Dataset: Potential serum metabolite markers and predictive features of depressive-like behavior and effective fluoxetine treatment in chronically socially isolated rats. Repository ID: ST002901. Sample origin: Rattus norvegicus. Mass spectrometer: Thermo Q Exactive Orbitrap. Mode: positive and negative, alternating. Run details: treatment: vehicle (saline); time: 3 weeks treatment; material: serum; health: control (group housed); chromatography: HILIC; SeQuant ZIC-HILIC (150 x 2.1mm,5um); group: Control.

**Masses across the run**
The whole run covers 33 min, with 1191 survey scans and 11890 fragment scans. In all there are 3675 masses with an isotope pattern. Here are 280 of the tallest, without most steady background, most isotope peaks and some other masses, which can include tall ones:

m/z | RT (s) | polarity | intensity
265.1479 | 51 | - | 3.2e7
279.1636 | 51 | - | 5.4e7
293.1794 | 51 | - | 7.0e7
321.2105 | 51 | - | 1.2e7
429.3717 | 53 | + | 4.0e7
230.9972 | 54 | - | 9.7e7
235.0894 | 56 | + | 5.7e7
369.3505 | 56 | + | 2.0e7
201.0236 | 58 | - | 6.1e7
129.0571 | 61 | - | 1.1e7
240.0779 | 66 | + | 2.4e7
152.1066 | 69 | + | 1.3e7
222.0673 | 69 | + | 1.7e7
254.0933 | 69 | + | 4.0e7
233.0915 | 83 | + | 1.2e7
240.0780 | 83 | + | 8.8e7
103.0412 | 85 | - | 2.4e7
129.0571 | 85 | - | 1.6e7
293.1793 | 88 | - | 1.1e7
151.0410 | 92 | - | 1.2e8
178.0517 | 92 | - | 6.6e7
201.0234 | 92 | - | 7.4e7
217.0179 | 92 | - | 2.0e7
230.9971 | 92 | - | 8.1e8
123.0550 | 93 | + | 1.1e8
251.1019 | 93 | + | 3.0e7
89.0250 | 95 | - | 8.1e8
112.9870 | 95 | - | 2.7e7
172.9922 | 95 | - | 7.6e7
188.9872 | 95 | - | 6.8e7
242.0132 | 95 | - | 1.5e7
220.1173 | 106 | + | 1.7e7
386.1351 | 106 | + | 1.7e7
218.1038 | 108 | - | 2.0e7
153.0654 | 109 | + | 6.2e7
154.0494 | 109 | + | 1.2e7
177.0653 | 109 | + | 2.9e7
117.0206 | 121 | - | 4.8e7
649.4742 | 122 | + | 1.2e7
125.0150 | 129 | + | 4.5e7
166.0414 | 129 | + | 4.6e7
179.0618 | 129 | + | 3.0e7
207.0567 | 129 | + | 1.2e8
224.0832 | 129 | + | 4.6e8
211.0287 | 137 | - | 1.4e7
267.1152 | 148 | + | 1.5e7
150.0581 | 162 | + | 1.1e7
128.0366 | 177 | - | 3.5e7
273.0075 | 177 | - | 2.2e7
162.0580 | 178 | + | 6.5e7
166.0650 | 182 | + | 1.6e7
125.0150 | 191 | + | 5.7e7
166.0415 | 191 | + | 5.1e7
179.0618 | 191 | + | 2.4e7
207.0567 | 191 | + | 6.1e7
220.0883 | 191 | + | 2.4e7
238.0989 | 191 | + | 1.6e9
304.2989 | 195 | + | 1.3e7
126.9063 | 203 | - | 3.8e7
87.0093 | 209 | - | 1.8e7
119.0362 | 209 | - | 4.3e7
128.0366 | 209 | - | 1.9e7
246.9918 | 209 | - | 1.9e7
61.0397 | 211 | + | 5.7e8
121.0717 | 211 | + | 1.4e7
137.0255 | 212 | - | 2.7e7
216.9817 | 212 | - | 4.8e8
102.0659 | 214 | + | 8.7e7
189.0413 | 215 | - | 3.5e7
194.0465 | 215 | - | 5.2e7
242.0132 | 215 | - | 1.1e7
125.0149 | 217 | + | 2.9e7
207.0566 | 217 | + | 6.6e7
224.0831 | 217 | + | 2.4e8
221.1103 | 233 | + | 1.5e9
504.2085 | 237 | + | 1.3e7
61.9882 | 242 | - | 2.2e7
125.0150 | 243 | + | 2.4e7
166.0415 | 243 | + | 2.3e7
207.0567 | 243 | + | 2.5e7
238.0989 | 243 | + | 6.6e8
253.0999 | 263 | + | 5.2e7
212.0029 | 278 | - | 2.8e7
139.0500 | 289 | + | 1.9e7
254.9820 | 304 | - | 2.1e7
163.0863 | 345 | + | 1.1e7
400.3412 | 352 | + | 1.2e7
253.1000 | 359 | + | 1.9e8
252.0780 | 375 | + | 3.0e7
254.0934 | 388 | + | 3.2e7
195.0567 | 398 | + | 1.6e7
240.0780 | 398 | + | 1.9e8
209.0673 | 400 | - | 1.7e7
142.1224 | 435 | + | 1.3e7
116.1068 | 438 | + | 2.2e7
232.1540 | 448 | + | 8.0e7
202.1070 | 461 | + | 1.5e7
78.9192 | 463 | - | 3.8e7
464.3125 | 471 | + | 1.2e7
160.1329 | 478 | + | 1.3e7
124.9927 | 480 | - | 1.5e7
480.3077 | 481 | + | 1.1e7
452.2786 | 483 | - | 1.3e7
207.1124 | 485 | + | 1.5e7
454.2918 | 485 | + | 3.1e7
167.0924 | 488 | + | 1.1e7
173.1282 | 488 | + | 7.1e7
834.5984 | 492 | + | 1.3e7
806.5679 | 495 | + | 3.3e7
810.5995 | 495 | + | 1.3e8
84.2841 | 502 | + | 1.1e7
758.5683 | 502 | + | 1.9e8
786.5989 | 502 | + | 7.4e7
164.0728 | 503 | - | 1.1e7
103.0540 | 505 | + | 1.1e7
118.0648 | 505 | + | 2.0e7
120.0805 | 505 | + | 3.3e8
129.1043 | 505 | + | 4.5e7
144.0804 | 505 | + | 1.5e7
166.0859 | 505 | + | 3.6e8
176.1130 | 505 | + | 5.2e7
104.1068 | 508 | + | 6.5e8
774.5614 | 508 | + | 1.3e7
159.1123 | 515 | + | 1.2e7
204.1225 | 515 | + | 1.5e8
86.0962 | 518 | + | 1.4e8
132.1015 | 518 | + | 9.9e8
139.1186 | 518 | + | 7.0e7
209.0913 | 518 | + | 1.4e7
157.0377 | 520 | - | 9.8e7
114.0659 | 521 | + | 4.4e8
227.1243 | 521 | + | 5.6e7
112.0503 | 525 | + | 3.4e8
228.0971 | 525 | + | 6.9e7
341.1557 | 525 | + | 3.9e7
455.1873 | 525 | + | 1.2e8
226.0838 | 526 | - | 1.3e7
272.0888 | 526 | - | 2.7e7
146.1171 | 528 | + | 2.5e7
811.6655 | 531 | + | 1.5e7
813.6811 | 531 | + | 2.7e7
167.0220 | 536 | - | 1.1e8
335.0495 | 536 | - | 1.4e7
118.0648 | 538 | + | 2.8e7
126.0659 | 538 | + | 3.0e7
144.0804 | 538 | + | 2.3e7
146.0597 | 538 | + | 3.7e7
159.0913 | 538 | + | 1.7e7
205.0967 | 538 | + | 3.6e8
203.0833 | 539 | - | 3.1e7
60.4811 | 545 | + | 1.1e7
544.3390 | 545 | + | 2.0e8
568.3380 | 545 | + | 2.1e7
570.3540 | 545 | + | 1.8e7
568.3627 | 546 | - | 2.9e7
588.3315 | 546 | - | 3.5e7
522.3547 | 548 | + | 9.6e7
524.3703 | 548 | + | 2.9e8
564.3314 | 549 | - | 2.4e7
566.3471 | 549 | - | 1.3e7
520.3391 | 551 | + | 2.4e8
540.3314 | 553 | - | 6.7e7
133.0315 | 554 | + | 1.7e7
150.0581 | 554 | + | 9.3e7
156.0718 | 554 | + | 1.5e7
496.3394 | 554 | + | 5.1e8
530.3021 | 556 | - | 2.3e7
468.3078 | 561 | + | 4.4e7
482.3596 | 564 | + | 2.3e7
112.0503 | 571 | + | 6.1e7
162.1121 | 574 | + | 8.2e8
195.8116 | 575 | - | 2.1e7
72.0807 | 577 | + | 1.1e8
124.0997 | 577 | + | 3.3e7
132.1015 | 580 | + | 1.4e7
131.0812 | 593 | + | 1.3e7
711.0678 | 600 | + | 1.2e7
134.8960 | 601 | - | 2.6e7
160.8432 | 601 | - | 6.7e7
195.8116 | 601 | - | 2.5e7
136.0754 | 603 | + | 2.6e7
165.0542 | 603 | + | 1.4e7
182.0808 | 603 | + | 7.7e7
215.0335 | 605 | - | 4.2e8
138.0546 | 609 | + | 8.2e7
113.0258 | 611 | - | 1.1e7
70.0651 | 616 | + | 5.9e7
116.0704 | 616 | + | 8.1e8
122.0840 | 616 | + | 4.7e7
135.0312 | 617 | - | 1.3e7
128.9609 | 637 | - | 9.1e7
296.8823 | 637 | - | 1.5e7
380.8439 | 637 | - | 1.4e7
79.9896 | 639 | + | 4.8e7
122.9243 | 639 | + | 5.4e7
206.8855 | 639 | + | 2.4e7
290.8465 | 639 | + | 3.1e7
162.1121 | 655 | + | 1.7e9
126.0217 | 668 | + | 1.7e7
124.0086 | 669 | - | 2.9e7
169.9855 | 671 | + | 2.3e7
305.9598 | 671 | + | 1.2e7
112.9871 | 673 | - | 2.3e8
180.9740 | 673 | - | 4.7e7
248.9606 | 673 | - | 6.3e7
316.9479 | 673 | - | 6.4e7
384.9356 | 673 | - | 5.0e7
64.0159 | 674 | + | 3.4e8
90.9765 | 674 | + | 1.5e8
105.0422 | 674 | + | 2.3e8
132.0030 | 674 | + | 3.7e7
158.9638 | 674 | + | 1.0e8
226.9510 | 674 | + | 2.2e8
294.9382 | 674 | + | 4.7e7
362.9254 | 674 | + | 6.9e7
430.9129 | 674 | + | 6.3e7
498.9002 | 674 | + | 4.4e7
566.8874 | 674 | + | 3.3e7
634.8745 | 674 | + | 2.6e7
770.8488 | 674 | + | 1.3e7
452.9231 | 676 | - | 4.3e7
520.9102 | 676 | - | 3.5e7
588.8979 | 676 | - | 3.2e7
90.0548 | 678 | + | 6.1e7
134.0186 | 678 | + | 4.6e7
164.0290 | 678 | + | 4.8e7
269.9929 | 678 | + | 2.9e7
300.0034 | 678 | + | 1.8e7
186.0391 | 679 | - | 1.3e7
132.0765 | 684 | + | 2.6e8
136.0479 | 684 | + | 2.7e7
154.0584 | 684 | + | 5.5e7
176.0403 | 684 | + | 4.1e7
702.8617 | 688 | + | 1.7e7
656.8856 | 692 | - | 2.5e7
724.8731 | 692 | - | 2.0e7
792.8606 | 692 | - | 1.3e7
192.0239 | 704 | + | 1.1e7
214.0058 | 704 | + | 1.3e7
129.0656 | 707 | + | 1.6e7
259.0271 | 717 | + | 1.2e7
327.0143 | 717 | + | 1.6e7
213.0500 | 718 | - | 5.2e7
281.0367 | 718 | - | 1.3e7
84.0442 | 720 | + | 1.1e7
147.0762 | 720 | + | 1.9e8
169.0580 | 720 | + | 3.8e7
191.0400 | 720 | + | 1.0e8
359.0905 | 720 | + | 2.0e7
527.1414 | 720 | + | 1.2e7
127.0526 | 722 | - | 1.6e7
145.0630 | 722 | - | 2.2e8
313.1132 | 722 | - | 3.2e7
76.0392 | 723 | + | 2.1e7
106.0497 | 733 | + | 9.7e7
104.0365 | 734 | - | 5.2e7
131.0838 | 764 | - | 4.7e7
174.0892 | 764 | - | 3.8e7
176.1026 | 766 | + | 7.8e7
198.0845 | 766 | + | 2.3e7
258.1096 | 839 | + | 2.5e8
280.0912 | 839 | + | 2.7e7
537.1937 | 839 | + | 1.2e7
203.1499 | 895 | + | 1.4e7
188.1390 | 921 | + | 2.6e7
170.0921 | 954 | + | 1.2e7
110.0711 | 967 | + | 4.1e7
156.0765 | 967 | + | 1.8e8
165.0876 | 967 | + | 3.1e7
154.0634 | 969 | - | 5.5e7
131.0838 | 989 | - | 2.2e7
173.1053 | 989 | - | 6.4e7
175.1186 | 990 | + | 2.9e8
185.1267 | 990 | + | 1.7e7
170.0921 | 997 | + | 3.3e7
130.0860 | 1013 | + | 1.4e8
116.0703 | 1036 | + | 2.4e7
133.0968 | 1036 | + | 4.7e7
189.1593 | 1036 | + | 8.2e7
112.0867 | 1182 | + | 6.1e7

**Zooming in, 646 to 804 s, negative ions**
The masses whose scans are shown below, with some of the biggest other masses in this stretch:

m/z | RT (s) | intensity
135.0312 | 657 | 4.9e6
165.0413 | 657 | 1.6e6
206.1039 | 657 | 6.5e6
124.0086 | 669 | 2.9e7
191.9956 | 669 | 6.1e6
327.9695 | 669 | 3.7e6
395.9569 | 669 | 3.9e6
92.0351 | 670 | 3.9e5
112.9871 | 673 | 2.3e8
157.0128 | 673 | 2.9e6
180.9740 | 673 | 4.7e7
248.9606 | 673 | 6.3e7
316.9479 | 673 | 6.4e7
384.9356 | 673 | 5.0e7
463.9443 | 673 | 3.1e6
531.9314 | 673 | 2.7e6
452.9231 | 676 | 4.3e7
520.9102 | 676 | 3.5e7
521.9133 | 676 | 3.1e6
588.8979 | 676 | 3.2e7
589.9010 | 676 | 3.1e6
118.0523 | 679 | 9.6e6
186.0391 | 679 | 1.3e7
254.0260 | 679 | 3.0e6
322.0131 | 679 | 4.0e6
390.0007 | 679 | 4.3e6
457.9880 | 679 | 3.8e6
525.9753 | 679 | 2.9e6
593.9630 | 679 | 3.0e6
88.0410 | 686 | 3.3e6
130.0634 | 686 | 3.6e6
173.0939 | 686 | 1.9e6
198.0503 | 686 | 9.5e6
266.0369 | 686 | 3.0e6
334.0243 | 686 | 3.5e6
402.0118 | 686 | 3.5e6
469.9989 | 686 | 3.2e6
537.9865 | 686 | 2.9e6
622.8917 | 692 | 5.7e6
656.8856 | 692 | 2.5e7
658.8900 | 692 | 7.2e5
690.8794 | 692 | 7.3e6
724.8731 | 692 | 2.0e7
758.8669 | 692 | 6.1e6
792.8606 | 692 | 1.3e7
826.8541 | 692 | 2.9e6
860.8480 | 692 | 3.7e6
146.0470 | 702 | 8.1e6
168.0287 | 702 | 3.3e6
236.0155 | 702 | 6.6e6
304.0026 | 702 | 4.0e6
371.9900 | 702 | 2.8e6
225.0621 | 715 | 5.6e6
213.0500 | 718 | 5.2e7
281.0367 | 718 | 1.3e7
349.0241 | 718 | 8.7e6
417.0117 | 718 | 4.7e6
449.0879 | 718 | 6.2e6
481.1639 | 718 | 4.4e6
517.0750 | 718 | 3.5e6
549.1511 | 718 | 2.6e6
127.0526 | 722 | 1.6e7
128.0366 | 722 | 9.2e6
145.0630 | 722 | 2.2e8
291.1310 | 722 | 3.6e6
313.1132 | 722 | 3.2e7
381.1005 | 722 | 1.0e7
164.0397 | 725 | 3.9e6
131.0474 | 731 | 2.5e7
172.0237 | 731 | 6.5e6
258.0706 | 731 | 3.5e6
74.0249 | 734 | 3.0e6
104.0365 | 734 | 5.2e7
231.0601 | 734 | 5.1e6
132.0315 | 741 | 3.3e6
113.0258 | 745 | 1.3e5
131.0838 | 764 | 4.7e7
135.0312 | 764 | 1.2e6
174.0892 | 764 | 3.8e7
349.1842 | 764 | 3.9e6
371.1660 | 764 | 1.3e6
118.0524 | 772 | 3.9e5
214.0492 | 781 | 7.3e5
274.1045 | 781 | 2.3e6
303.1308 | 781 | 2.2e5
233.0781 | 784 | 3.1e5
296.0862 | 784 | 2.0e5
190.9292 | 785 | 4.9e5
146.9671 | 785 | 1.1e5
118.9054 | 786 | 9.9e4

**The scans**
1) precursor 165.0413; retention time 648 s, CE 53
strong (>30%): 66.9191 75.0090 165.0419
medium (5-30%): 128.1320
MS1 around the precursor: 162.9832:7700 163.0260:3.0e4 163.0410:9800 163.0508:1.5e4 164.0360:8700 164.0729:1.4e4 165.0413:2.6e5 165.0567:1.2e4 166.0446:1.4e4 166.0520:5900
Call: Best ion formula, uncertain: C6H5N4O2-. Much of the strong signal is not assigned to this ion.

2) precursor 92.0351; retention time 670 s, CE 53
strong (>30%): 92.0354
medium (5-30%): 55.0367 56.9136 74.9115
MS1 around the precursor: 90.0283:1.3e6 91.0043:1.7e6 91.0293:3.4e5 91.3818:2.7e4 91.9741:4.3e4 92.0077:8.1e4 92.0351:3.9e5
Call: Best ion formula, uncertain: C2H6NO3-.

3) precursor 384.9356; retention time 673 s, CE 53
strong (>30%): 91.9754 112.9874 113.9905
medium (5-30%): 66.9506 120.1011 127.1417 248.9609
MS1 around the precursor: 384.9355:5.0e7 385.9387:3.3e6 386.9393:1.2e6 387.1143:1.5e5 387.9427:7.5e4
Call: Likely inorganic or metal-containing ion.

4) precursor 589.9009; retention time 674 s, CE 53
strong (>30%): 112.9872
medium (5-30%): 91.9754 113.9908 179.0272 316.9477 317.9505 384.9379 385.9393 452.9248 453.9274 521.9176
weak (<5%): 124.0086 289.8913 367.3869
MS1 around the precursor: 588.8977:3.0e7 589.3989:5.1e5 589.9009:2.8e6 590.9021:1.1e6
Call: Likely inorganic or metal-containing ion.

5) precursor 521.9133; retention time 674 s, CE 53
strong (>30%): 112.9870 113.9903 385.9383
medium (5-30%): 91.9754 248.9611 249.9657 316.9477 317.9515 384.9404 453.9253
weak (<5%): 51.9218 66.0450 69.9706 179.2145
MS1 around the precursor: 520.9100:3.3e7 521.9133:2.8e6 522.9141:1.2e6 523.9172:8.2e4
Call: Likely inorganic or metal-containing ion.

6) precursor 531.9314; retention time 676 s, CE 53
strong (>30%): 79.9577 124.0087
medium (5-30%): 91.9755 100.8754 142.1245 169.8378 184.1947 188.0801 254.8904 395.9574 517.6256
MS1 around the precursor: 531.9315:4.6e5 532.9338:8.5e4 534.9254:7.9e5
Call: Likely inorganic or metal-containing ion.

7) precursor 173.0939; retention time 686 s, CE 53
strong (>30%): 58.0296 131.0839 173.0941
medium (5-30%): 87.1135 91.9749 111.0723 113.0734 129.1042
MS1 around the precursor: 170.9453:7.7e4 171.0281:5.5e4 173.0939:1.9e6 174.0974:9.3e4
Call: Composition C7H13N2O3-; not identified further.
Peaks: 58.0296: C2H4NO-; 129.1042: C6H13N2O- loss of CO2; 131.0839: C5H11N2O2- loss of C2H2O; 173.0941: precursor

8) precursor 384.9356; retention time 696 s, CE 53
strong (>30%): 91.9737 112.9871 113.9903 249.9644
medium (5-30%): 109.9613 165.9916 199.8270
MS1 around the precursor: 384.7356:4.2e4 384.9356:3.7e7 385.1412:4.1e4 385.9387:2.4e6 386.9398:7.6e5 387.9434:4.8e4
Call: Likely inorganic or metal-containing ion.

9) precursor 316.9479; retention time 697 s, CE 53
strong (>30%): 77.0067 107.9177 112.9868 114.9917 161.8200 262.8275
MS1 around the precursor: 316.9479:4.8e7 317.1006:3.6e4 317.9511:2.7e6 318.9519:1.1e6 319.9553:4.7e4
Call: Likely inorganic or metal-containing ion.

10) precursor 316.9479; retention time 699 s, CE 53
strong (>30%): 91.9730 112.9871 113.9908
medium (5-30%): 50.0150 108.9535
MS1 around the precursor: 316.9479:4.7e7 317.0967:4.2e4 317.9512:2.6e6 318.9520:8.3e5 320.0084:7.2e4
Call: Likely inorganic or metal-containing ion.

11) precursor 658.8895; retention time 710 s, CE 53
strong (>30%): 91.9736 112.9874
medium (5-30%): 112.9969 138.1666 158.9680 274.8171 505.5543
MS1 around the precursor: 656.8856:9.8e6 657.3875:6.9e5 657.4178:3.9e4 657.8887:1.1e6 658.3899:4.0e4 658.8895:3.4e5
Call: Likely inorganic or metal-containing ion.

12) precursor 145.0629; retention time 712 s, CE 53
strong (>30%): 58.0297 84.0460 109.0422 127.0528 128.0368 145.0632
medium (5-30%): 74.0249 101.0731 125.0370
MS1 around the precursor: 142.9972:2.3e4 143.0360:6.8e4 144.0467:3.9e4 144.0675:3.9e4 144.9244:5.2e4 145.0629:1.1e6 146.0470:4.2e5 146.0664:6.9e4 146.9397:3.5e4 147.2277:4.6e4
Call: Ion C5H9N2O3-, likely [M-H]- of C5H10N2O3; structure open.

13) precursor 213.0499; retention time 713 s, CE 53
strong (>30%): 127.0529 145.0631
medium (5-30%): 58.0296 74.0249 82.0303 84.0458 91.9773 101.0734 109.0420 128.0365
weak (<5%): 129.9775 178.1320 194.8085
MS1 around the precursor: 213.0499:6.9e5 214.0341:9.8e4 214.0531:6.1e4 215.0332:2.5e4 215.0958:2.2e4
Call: Comes out with scan 12, and the two masses fit one molecule, C5H10N2O3, as [M-H]- there and [M-H+HCOONa]- here. From this scan alone: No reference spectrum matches. No formula scored well.

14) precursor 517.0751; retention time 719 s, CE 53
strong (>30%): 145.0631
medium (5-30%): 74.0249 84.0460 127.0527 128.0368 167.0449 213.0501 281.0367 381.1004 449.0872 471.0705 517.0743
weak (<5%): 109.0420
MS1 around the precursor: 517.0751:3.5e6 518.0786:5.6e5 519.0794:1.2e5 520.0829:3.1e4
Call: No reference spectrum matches. No formula scored well.

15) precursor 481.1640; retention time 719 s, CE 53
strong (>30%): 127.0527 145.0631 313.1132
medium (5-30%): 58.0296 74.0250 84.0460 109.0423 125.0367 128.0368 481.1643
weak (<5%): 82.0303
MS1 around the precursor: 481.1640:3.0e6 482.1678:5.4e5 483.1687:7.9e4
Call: Likely magnesium adduct ion: MgC15H29N4O12-.

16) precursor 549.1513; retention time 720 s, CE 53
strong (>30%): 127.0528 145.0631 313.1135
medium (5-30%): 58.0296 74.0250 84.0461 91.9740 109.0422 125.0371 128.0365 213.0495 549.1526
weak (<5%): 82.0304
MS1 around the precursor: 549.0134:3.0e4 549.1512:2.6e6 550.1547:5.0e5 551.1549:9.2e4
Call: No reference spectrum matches. No formula scored well.

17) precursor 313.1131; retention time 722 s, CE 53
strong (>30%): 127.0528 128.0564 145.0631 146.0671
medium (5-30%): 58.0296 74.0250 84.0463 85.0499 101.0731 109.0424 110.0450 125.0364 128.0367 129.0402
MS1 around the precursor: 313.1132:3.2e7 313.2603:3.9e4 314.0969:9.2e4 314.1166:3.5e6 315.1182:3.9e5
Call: Best ion formula, uncertain: C10H18N4NaO6-. Another ion of the same compound would help confirm this.
Peaks: 58.0296: C2H4NO-; 74.0250: C2H4NO2-; 84.0463: C4H6NO-; 101.0731: C4H9N2O-; 125.0364: C5H5N2O2-

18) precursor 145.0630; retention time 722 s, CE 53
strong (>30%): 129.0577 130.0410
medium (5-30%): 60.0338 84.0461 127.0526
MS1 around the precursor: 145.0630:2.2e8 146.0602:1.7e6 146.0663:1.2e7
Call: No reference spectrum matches. No formula scored well. Neutral losses: H2O to 127.0526.

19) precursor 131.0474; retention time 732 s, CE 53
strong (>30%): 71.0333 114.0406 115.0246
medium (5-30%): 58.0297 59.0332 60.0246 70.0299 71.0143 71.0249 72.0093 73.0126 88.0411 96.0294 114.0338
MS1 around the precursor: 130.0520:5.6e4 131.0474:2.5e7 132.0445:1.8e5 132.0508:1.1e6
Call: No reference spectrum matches. No formula scored well. Neutral losses: HNCO to 88.0411.

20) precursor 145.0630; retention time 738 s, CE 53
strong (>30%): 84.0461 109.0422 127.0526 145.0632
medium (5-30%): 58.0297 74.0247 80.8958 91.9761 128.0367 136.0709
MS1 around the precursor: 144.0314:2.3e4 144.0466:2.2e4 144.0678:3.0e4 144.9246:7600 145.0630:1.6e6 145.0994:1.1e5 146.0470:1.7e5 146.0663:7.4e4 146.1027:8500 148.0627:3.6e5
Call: Ion C5H9N2O3-, likely [M-H]- of C5H10N2O3; structure open.
Peaks: 58.0297: C2H4NO- loss of C3H5NO2; 74.0247: C2H4NO2- loss of C3H5NO; 84.0461: C4H6NO- loss of CH3NO2; 127.0526: C5H7N2O2- loss of H2O; 128.0367: C5H6NO3- loss of NH3; 145.0632: precursor
Structure candidates for C5H10N2O3 [M-H]-, most likely first: Glutamine, NC(=O)CCC(N)C(=O)O: 15%; Ala-gly, CC(N)C(=O)NCC(=O)O: 5%; not listed: 80%

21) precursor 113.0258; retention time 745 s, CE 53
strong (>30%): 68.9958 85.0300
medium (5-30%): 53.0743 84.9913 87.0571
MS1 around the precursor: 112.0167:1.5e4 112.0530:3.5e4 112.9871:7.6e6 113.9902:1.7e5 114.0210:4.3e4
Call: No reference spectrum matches. No formula scored well. The spectrum may be mixed.

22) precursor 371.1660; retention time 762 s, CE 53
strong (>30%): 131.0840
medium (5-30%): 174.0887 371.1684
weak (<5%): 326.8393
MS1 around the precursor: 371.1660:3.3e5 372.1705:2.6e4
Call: Composition C12H24N6NaO6-; not identified further. Another ion of the same compound would help confirm this.
Peaks: 174.0887: C6H12N3O3-; 371.1684: precursor

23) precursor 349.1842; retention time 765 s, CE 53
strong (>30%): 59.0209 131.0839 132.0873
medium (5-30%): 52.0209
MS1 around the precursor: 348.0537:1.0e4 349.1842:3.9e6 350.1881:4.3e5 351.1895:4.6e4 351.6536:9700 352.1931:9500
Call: Composition C12H25N6O6-; not identified further. This scan alone may not settle the call.

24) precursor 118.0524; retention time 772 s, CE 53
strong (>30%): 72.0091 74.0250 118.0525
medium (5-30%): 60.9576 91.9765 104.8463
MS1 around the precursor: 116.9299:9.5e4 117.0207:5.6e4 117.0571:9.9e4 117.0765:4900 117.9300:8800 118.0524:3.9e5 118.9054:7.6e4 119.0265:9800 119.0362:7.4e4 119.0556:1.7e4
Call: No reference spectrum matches. No formula scored well.

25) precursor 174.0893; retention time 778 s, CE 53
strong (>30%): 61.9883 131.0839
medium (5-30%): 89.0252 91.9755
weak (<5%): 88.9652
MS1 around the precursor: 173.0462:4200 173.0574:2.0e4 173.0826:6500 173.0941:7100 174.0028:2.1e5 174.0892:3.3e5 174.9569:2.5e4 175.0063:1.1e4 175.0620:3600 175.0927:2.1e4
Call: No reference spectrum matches. No formula scored well. Neutral losses: HNCO to 131.0839.

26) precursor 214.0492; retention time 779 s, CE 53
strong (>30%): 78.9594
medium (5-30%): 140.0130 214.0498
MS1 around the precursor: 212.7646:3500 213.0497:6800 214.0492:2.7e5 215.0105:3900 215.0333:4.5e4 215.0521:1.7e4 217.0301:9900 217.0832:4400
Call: Composition C5H13NO6P-; not identified further.
Peaks: 78.9594: O3P-; 140.0130: C2H7NO4P- loss of C3H6O2; 214.0498: precursor

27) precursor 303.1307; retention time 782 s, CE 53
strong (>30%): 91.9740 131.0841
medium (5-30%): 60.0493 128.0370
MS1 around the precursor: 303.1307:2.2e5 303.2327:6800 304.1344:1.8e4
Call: Best ion formula, uncertain: C11H19N4O6-. This scan alone may not settle the call. Much of the strong signal is not assigned to this ion.

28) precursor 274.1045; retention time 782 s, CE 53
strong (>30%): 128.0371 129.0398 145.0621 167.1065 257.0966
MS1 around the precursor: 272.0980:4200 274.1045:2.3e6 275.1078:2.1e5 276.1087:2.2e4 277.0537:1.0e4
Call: Best ion formula, uncertain: C10H16N3O6-. This scan alone may not settle the call.

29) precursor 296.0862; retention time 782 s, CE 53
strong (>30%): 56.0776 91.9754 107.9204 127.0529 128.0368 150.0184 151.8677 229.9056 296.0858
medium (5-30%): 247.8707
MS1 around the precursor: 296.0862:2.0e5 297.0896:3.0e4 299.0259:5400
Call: Ion C10H15N3NaO6-, likely [M+Na-2H]- of C10H17N3O6; structure open. Another ion of the same compound would help confirm this.
Peaks: 128.0368: C6H5N2Na-•; 150.0184: C5H5NNaO3-; 296.0858: precursor

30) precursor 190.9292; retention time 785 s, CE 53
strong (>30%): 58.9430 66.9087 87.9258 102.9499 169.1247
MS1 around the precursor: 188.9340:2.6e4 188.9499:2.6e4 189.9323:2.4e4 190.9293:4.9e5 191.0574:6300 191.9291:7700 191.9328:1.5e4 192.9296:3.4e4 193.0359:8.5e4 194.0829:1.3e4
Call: Likely inorganic or metal-containing ion.

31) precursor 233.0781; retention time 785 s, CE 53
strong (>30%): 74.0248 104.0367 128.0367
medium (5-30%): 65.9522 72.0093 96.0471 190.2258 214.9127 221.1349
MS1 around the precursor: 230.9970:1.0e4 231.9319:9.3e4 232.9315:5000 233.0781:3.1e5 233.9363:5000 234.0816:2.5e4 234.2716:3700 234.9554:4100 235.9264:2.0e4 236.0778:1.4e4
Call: Ion C8H13N2O6-, likely [M-H]- of C8H14N2O6; structure open. This scan alone may not settle the call.
Peaks: 72.0093: C2H2NO2-; 74.0248: C2H4NO2-; 128.0367: C5H6NO3-
Structure candidates for C8H14N2O6 [M-H]-, most likely first: NC(CCC(=O)NC(CO)C(=O)O)C(=O)O: 34%; NC(CCC(=O)OC(=O)C(N)CO)C(=O)O: 4%; not listed: 62%

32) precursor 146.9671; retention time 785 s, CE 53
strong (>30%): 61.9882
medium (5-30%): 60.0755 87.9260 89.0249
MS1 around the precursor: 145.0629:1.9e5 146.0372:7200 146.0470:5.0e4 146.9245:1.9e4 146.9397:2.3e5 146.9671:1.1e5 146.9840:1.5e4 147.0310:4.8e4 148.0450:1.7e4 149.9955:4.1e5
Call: Likely inorganic or metal-containing ion. This scan alone may not settle the call. The spectrum may be mixed.

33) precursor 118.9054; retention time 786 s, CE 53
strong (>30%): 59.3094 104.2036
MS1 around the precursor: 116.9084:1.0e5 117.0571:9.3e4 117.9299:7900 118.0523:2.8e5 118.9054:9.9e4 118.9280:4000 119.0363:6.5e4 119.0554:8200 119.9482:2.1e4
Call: Likely inorganic or metal-containing ion. This scan alone may not settle the call.

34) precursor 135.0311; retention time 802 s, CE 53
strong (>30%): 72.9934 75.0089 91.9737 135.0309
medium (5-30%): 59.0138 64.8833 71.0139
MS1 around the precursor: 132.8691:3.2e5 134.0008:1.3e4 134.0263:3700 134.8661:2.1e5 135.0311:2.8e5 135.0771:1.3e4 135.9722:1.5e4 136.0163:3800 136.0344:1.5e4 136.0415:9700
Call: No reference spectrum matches. No formula scored well.

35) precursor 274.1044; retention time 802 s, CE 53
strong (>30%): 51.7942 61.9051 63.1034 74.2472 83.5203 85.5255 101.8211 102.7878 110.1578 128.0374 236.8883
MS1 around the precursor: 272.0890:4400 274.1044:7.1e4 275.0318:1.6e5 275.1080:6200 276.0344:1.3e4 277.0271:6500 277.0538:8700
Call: This mass peaks at the same time as that of scan 29, and the two masses fit one molecule, C10H17N3O6, as [M+Na-2H]- there and [M-H]- here. That would make the ion C10H16N3O6-.

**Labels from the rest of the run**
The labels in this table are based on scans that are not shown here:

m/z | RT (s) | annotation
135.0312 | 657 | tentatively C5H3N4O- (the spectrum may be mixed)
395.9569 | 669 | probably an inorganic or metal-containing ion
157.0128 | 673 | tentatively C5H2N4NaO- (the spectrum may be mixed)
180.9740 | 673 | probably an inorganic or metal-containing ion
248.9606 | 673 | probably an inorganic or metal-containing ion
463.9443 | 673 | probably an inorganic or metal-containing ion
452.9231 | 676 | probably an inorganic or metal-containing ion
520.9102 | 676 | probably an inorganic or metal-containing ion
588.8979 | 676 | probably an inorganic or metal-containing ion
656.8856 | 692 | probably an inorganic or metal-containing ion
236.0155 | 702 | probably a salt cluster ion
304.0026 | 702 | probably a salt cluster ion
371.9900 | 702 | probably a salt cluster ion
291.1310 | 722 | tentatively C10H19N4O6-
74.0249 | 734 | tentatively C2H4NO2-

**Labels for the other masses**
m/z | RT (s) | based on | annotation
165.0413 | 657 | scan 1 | tentatively C6H5N4O2- (the spectrum may be mixed)
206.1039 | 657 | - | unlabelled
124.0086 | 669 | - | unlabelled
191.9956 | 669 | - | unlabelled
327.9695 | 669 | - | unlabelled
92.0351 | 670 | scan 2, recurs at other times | tentatively C2H6NO3- (perhaps background, or a peak's tail)
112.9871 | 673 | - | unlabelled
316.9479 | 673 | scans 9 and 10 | probably an inorganic or metal-containing ion
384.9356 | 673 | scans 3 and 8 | probably an inorganic or metal-containing ion
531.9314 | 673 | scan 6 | probably an inorganic or metal-containing ion
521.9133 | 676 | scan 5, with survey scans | probably an isotope peak of 520.9102
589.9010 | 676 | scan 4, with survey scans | probably an isotope peak of 588.8979
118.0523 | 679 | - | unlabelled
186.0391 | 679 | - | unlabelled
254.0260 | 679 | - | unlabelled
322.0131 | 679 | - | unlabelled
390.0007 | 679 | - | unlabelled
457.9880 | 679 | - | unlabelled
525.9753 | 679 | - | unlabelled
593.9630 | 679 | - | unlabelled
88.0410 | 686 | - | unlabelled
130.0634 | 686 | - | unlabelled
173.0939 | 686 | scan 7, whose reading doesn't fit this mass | unlabelled
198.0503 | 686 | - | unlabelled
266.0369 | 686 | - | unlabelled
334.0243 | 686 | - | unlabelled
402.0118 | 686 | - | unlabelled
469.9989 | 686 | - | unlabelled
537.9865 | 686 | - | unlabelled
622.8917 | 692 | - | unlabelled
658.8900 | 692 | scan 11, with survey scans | probably an isotope peak of 656.8856
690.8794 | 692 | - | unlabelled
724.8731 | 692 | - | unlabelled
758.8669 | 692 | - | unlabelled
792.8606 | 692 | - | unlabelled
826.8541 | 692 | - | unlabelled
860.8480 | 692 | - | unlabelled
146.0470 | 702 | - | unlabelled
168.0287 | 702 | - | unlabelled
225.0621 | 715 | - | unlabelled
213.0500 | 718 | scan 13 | unlabelled
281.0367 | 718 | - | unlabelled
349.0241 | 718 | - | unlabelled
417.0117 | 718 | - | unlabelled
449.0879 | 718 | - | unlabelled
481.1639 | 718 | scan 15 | probably a magnesium adduct ion
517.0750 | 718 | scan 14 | unlabelled
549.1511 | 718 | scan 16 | unlabelled
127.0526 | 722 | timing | probably an in-source fragment of the molecule that gives 313.1132 (tentatively C10H18N4NaO6-)
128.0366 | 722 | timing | probably an in-source fragment of the molecule that gives 313.1132 (tentatively C10H18N4NaO6-)
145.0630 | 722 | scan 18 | unlabelled
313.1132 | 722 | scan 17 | tentatively C10H18N4NaO6-
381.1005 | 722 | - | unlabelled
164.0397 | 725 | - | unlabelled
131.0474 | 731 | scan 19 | unlabelled
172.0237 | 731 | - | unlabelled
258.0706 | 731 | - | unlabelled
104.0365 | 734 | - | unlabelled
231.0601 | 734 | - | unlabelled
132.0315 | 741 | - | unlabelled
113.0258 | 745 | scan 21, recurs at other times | unlabelled (perhaps background, or a peak's tail)
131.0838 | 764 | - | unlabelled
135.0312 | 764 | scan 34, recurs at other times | unlabelled (perhaps background, or a peak's tail)
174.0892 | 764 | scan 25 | unlabelled
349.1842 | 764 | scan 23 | probably C12H25N6O6-
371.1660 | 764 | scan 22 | probably C12H24N6NaO6-
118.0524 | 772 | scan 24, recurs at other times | unlabelled (perhaps background, or a peak's tail)
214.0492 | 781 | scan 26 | C5H13NO6P-
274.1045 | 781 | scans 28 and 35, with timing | probably [M-H]- of the molecule that gives 296.0862 (C10H17N3O6)
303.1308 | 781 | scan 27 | tentatively C11H19N4O6- (the spectrum may be mixed)
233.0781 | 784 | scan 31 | probably C8H14N2O6 [M-H]-
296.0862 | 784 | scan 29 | probably C10H17N3O6 [M+Na-2H]-
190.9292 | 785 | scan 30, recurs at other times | probably an inorganic or metal-containing ion (perhaps background, or a peak's tail)
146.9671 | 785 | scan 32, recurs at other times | probably an inorganic or metal-containing ion (perhaps background, or a peak's tail)
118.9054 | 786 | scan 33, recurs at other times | probably an inorganic or metal-containing ion (perhaps background, or a peak's tail)

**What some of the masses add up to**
- At 784 s, 2 masses probably come from one molecule, C10H17N3O6: 296.0862 [M+Na-2H]- and 274.1045 [M-H]-.